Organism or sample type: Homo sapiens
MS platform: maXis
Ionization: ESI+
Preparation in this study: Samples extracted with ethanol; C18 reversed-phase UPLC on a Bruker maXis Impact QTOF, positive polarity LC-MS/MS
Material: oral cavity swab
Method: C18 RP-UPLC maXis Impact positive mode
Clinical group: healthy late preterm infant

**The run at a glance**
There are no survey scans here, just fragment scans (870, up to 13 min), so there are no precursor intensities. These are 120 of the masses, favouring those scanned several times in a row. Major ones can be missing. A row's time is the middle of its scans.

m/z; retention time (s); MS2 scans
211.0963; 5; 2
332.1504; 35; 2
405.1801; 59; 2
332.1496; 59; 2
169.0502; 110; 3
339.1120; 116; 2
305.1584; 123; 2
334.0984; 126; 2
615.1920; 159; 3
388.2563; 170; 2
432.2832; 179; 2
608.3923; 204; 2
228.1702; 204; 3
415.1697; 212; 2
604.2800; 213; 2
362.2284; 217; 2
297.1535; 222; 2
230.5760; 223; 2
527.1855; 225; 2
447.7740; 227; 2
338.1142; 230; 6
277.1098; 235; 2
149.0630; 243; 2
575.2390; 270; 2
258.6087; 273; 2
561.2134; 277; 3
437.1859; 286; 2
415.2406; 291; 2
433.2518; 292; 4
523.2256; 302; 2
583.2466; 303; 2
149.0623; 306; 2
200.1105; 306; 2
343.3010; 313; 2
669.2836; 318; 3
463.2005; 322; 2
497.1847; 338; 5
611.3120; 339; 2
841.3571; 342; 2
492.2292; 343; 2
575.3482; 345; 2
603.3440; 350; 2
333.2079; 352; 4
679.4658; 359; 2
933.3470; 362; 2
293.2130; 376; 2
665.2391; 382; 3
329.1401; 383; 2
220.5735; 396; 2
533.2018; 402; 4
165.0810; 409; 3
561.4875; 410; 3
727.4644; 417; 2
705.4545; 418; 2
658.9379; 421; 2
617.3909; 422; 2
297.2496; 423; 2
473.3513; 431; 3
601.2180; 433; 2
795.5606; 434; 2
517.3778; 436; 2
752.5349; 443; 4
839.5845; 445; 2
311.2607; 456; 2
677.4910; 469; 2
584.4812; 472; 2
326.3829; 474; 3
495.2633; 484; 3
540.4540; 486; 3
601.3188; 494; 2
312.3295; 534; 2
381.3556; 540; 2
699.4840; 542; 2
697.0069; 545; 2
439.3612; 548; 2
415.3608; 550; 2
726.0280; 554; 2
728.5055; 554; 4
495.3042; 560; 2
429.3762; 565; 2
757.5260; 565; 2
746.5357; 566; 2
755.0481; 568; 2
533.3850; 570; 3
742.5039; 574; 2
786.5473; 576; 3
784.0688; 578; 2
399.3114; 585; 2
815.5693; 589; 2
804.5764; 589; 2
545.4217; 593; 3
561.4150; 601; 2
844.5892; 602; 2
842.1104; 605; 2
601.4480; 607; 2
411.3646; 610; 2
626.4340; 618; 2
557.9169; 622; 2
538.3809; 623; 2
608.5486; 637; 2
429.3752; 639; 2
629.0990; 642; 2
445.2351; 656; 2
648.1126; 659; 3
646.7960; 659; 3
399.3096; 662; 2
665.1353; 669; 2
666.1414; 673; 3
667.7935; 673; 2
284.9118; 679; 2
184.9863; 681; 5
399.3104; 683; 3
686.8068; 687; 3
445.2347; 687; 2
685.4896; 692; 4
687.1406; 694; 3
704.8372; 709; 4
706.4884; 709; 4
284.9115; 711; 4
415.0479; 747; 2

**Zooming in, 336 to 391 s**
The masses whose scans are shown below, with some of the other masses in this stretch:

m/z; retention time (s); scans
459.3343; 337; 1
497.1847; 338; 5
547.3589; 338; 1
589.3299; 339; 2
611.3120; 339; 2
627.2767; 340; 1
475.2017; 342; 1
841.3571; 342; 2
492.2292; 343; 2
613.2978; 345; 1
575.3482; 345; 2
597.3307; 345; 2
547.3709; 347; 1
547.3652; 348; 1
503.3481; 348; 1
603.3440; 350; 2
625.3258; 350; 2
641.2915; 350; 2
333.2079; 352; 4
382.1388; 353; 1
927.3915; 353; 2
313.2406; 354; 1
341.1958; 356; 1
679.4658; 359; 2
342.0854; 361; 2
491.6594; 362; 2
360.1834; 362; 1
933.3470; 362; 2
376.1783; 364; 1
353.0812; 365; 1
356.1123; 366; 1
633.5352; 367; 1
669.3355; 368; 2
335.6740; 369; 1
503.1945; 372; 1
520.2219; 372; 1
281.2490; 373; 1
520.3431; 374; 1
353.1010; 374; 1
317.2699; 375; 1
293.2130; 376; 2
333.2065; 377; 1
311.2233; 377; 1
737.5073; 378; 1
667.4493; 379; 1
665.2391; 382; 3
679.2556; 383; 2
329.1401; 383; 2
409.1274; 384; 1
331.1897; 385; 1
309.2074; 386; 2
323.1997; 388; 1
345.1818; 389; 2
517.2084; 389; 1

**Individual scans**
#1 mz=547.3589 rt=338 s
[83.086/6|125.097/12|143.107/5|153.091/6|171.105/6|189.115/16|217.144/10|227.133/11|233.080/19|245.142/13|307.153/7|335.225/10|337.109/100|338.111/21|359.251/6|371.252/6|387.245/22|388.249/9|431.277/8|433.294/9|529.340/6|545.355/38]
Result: By mass alone: 83.086 C6H11+.

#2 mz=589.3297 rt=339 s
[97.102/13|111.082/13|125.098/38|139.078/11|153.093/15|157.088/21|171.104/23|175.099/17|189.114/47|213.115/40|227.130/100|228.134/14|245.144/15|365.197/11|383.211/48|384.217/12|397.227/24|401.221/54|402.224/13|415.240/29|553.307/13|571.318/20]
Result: Best ion formula, uncertain: C29H49O12+. Another ion of the same compound would help confirm this. Estimated probability 0.72.
Annotated peaks: 97.102 C7H13+; 111.082 C7H11O+; 125.098 C8H13O+; 153.093 C9H13O2+; 157.088 C8H13O3+; 171.104 C9H15O3+; 175.099 C8H15O4+; 189.114 C9H17O4+; 213.115 C11H17O4+; 227.130 C12H19O4+; 365.197 C20H29O6+; 383.211 C20H31O7+; 397.227 C21H33O7+; 401.221 C20H33O8+; 553.307 C29H45O10+; 571.318 C29H47O11+

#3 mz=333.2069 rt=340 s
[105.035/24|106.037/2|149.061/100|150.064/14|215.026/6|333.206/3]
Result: Best ion formula, uncertain: C20H29O4+. This scan alone may not settle the call. Estimated probability 0.81.
Annotated peaks: 105.035 C7H5O+; 149.061 C9H9O2+; 333.206 C20H29O4+ precursor

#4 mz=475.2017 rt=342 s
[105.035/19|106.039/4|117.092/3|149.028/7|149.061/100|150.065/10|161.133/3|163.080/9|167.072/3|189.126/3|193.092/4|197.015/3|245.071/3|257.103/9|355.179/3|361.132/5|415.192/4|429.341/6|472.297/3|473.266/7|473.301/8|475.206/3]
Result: Likely formula C25H30O9 ([M+H]+, ion C25H31O9+). Another ion of the same compound would help confirm this. Estimated probability 0.83.
Annotated peaks: 105.035 C7H5O+; 149.061 C9H9O2+; 257.103 C12H17O6+; 361.132 C19H21O7+

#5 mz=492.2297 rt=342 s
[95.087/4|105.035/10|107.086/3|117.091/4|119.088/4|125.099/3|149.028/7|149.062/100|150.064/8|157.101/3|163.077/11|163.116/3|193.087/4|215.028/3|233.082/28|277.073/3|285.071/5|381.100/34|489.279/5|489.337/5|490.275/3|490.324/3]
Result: Comes out with scan 4, and the two masses fit one molecule, C25H30O9, as [M+H]+ there and [M+NH4]+ here. So this ion is probably C25H34NO9+.
Annotated peaks: 105.035 C7H5O+; 117.091 C6H13O2+; 149.062 C9H9O2+; 163.077 C10H11O2+; 193.087 C11H13O3+; 233.082 C13H13O4+

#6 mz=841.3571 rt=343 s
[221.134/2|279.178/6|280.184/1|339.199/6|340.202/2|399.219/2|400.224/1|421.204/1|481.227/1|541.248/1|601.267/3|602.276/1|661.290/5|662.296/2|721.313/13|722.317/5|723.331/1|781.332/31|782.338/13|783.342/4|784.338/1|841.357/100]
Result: Precursor loses C2H4O2 to 781.332, C6H12O6 to 661.290.

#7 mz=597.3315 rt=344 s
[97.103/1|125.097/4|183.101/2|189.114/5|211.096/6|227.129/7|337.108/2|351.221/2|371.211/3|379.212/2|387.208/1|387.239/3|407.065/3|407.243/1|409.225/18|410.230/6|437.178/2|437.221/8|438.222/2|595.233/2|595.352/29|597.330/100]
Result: Composition C29H50NaO11+; not identified further. Estimated probability 0.98. Class: Glycerolipids.
Annotated peaks: 97.103 C7H13+; 125.097 C8H13O+; 189.114 C9H17O4+; 227.129 C12H19O4+; 337.108 C11H22NaO10+; 351.221 C20H31O5+; 371.211 C19H31O7+; 387.208 C19H31O8+; 437.178 C20H30NaO9+; 437.221 C21H34NaO8+; 597.330 C29H50NaO11+ precursor

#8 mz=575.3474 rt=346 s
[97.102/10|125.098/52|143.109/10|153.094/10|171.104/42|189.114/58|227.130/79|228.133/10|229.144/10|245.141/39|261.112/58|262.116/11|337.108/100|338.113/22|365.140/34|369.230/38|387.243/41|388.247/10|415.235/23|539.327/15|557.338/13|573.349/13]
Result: Best ion formula, uncertain: C29H51O11+. This scan alone may not settle the call. Estimated probability 0.69.
Annotated peaks: 97.102 C7H13+; 125.098 C8H13O+; 143.109 C8H15O2+; 153.094 C9H13O2+; 171.104 C9H15O3+; 189.114 C9H17O4+; 227.130 C12H19O4+; 229.144 C12H21O4+; 245.141 C12H21O5+; 261.112 C15H17O4+; 369.230 C20H33O6+; 387.243 C20H35O7+; 415.235 C21H35O8+; 539.327 C29H47O9+; 557.338 C29H49O10+

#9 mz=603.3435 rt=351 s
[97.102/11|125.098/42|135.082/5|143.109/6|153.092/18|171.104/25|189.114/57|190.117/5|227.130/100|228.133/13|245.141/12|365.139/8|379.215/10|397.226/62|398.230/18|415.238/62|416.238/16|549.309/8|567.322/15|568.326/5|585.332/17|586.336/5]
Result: Best ion formula, uncertain: C30H51O12+.
Annotated peaks: 97.102 C7H13+; 125.098 C8H13O+; 135.082 C9H11O+; 143.109 C8H15O2+; 153.092 C9H13O2+; 171.104 C9H15O3+; 189.114 C9H17O4+; 227.130 C12H19O4+; 245.141 C12H21O5+; 379.215 C21H31O6+; 397.226 C21H33O7+; 415.238 C21H35O8+; 549.309 C30H45O9+; 567.322 C30H47O10+; 585.332 C30H49O11+

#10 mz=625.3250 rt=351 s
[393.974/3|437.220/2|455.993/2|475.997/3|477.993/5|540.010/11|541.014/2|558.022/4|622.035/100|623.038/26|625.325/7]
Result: Best ion formula, uncertain: C30H50NaO12+. This scan alone may not settle the call. Much of the strong signal is not assigned to this ion.

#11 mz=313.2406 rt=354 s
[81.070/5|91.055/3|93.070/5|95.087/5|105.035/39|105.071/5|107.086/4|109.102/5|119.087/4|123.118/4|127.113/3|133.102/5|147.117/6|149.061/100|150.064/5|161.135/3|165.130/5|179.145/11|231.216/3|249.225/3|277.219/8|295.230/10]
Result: Composition C18H33O4+; not identified further. This scan alone may not settle the call. Estimated probability 0.96.
Annotated peaks: 81.070 C6H9+; 93.070 C7H9+; 95.087 C7H11+; 105.035 C7H5O+; 105.071 C8H9+; 107.086 C8H11+; 109.102 C8H13+; 119.087 C9H11+; 123.118 C9H15+; 133.102 C10H13+; 147.117 C11H15+; 149.061 C9H9O2+; 165.130 C11H17O+; 179.145 C12H19O+; 277.219 C18H29O2+; 295.230 C18H31O3+

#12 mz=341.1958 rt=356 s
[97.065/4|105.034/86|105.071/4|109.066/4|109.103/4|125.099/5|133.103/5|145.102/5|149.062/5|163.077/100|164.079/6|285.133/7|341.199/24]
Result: Ranked ion formulas (unconfirmed): C18H29O6+ 0.76. If C18H29O6+: assigned ions: 285.133 C14H21O6+, 163.077 C10H11O2+, 149.062 C9H9O2+, 145.102 C11H13+, 133.103 C10H13+, 109.066 C7H9O+, 105.071 C8H9+, 105.034 C7H5O+.

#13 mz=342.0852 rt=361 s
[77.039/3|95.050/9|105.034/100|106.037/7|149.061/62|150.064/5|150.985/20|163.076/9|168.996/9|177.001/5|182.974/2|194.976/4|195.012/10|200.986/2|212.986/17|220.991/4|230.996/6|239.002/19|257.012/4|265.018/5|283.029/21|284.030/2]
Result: Ranked ion formulas (unconfirmed): C11H21ClN3O5S+ 0.19.

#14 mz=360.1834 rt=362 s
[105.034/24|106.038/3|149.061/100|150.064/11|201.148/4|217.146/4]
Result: Best ion formula, uncertain: C20H26NO5+. Estimated probability 0.53.
Annotated peaks: 105.034 C7H5O+; 149.061 C9H9O2+; 201.148 C11H21O3+

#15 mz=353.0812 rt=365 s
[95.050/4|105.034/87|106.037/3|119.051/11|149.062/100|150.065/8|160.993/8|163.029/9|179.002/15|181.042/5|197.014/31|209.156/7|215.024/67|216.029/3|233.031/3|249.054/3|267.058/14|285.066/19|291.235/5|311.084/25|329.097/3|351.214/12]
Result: [M+K]+ of C18H18O5, probably Diethylene glycol dibenzoate, O=C(OCCOCCOC(=O)c1ccccc1)c1ccccc1. Estimated probability 0.80. Class: Benzene and substituted derivatives. This scan alone may not settle the call.
Possible structures for C18H18O5 [M+K]+ (probability): Diethylene glycol dibenzoate, O=C(OCCOCCOC(=O)c1ccccc1)c1ccccc1 80%; not listed 20%
Annotated peaks: 95.050 C6H7O+; 105.034 C7H5O+ benzoyl; 119.051 C8H7O+; 149.062 C9H9O2+; 181.042 C11H10K+; 215.024 C14H8K+

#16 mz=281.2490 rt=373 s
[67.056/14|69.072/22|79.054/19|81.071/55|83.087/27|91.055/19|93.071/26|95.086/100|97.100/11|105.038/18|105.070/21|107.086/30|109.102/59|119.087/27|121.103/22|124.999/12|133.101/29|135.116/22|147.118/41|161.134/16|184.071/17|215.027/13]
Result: Tentatively the lipid FA 18:1;O (C18H34O3, [M+H-H2O]+). Estimated probability 0.55.
Annotated peaks: 67.056 C5H7+; 69.072 C5H9+; 79.054 C6H7+; 81.071 C6H9+; 83.087 C6H11+; 91.055 C7H7+; 93.071 C7H9+; 95.086 C7H11+; 105.070 C8H9+; 107.086 C8H11+; 109.102 C8H13+; 119.087 C9H11+; 121.103 C9H13+; 133.101 C10H13+; 135.116 C10H15+; 147.118 C11H15+

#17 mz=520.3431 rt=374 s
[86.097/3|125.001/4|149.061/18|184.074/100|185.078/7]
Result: Likely formula C26H50NO7P ([M+H]+, ion C26H51NO7P+). Estimated probability 0.89. Class: Glycerophospholipids.
Annotated peaks: 149.061 C9H9O2+; 184.074 C5H15NO4P+

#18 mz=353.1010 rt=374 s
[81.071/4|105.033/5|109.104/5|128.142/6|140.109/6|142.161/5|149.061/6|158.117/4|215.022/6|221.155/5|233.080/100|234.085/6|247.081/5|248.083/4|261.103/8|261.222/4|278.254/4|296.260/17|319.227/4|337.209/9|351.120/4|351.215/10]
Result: Likely formula C18H18O6 ([M+Na]+, ion C18H18NaO6+). This scan alone may not settle the call. Estimated probability 0.84.
Possible structures for C18H18O6 [M+Na]+ (probability): O=C(OCCOCCOC(=O)c1ccccc1O)c1ccccc1 (in silico) 18%; not listed 82%
Annotated peaks: 149.061 C9H9O2+

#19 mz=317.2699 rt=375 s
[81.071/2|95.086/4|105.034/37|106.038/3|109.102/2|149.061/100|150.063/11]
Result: Likely formula C18H36O4 ([M+H]+, ion C18H37O4+).

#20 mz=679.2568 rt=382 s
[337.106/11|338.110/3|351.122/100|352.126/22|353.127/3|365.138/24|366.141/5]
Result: Best ion formula, uncertain: C38H40NaO10+. Estimated probability 0.60.

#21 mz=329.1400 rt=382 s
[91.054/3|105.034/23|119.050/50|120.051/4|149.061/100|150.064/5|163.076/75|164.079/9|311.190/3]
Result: Tentatively 2-(2-benzoyloxyethoxy)ethyl 4-methylbenzoate, Cc1ccc(C(=O)OCCOCCOC(=O)c2ccccc2)cc1 (C19H20O5, [M+H]+). Estimated probability 0.62. Class: Benzene and substituted derivatives.
Possible structures for C19H20O5 [M+H]+ (probability): 2-(2-benzoyloxyethoxy)ethyl 4-methylbenzoate, Cc1ccc(C(=O)OCCOCCOC(=O)c2ccccc2)cc1 62%; not listed 38%
Annotated peaks: 105.034 C7H5O+; 119.050 C8H7O+; 149.061 C9H9O2+; 163.076 C10H11O2+

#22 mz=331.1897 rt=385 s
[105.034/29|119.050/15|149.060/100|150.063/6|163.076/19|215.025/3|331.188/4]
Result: Tentatively 2-(2-heptoxyethoxy)ethyl benzoate, CCCCCCCOCCOCCOC(=O)c1ccccc1 (C18H28O4, [M+Na]+). Estimated probability 0.58.
Possible structures for C18H28O4 [M+Na]+ (probability): 2-(2-heptoxyethoxy)ethyl benzoate, CCCCCCCOCCOCCOC(=O)c1ccccc1 58%; not listed 42%
Annotated peaks: 105.034 C7H5O+; 119.050 C8H7O+; 149.060 C9H9O2+; 163.076 C10H11O2+; 331.188 C18H28NaO4+ precursor

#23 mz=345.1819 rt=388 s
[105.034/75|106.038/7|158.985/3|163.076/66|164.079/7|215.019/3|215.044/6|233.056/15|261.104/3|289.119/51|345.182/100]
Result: Likely formula C15H31O5P ([M+Na]+, ion C15H31NaO5P+). Estimated probability 0.72. Class: Organic phosphonic acids and derivatives. This scan alone may not settle the call.
Possible structures for C15H31O5P [M+Na]+ (probability): butyl 3-dibutoxyphosphorylpropanoate, CCCCOC(=O)CCP(=O)(OCCCC)OCCCC 33%; butyl 2-dibutoxyphosphorylpropanoate, CCCCOC(=O)C(C)P(=O)(OCCCC)OCCCC 5%; not listed 62%
Annotated peaks: 105.034 C7H5O+; 215.044 C7H13NaO4P+; 233.056 C7H15NaO5P+; 289.119 C11H23NaO5P+; 345.182 C15H31NaO5P+ precursor

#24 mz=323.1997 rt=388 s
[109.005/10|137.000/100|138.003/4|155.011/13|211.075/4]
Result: Elutes with scan 23, and together they fit one molecule, C15H31O5P, as [M+Na]+ there and [M+H]+ here. [M+H]+ of C15H31O5P, probably butyl 3-dibutoxyphosphorylpropanoate, CCCCOC(=O)CCP(=O)(OCCCC)OCCCC. Estimated probability 0.72. Class: Organic phosphonic acids and derivatives.
Possible structures for C15H31O5P [M+H]+ (probability): butyl 3-dibutoxyphosphorylpropanoate, CCCCOC(=O)CCP(=O)(OCCCC)OCCCC 72%; not listed 28%
Annotated peaks: 109.005 C2H6O3P+; 137.000 C3H6O4P+; 155.011 C3H8O5P+

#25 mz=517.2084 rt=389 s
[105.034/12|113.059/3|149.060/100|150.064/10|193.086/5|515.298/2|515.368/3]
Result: Best ion formula, uncertain: C27H33O10+. Estimated probability 0.90. Class: Benzene and substituted derivatives.
Annotated peaks: 105.034 C7H5O+; 149.060 C9H9O2+; 193.086 C11H13O3+

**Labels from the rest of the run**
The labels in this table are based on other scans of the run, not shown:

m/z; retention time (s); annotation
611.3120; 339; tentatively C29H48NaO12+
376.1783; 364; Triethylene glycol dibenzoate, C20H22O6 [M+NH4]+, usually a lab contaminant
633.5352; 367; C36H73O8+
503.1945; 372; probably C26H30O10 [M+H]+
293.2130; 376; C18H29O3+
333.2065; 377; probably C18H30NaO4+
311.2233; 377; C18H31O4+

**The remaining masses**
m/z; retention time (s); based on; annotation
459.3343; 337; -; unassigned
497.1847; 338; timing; probably [M+Na]+ of the molecule that gives 475.2017 (C25H30O9)
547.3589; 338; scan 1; unassigned
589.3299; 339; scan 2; tentatively C29H49O12+
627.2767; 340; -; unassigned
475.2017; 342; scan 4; probably C25H30O9 [M+H]+
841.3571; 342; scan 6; unassigned
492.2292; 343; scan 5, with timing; probably [M+NH4]+ of the molecule that gives 475.2017 (C25H30O9)
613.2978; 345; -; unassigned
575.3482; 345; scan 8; tentatively C29H51O11+
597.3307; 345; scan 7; C29H50NaO11+
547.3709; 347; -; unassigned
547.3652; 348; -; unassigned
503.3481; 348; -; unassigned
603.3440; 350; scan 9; tentatively C30H51O12+
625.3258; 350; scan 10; tentatively C30H50NaO12+ (the spectrum may be mixed)
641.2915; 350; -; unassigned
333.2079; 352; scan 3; tentatively C20H29O4+
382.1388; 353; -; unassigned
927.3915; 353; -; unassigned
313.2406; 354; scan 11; probably C18H33O4+
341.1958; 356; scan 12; unassigned
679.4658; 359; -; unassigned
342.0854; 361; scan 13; unassigned
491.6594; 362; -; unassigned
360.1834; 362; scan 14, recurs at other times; tentatively C20H26NO5+ (perhaps background, or a peak's tail)
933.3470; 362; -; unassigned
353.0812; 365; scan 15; likely Diethylene glycol dibenzoate, C18H18O5 [M+K]+, usually a lab contaminant
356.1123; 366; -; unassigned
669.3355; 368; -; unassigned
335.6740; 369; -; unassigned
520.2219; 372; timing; probably [M+NH4]+ of the molecule that gives 503.1945 (C26H30O10)
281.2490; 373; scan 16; tentatively FA 18:1;O, C18H34O3 [M+H-H2O]+
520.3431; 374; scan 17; probably C26H50NO7P [M+H]+
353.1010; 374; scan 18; probably C18H18O6 [M+Na]+
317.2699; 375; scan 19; probably C18H36O4 [M+H]+
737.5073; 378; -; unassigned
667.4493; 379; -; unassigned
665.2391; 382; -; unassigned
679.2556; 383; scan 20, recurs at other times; tentatively C38H40NaO10+ (perhaps background, or a peak's tail)
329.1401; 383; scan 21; tentatively 2-(2-benzoyloxyethoxy)ethyl 4-methylbenzoate, C19H20O5 [M+H]+, usually a lab contaminant
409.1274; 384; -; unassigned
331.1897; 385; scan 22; tentatively 2-(2-heptoxyethoxy)ethyl benzoate, C18H28O4 [M+Na]+, usually a lab contaminant
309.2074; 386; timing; probably [M+H]+ of the molecule that gives 331.1897 (tentatively 2-(2-heptoxyethoxy)ethyl benzoate), usually a lab contaminant
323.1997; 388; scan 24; likely butyl 3-dibutoxyphosphorylpropanoate, C15H31O5P [M+H]+, usually a lab contaminant
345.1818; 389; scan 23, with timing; probably [M+Na]+ of the molecule that gives 323.1997 (likely butyl 3-dibutoxyphosphorylpropanoate), usually a lab contaminant
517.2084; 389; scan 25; tentatively C27H33O10+

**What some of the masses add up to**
- At 342 s, 3 masses probably come from one molecule, C25H30O9: 475.2017 [M+H]+, 497.1847 [M+Na]+ and 492.2292 [M+NH4]+.
- At 372 s, 2 masses probably come from one molecule, C26H30O10: 503.1945 [M+H]+ and 520.2219 [M+NH4]+.
- At 385 s, 2 masses probably come from one molecule, tentatively 2-(2-heptoxyethoxy)ethyl benzoate (C18H28O4), usually a lab contaminant: 331.1897 [M+Na]+ and 309.2074 [M+H]+.
- At 388 s, 2 masses probably come from one molecule, likely butyl 3-dibutoxyphosphorylpropanoate (C15H31O5P), usually a lab contaminant: 323.1997 [M+H]+ and 345.1818 [M+Na]+.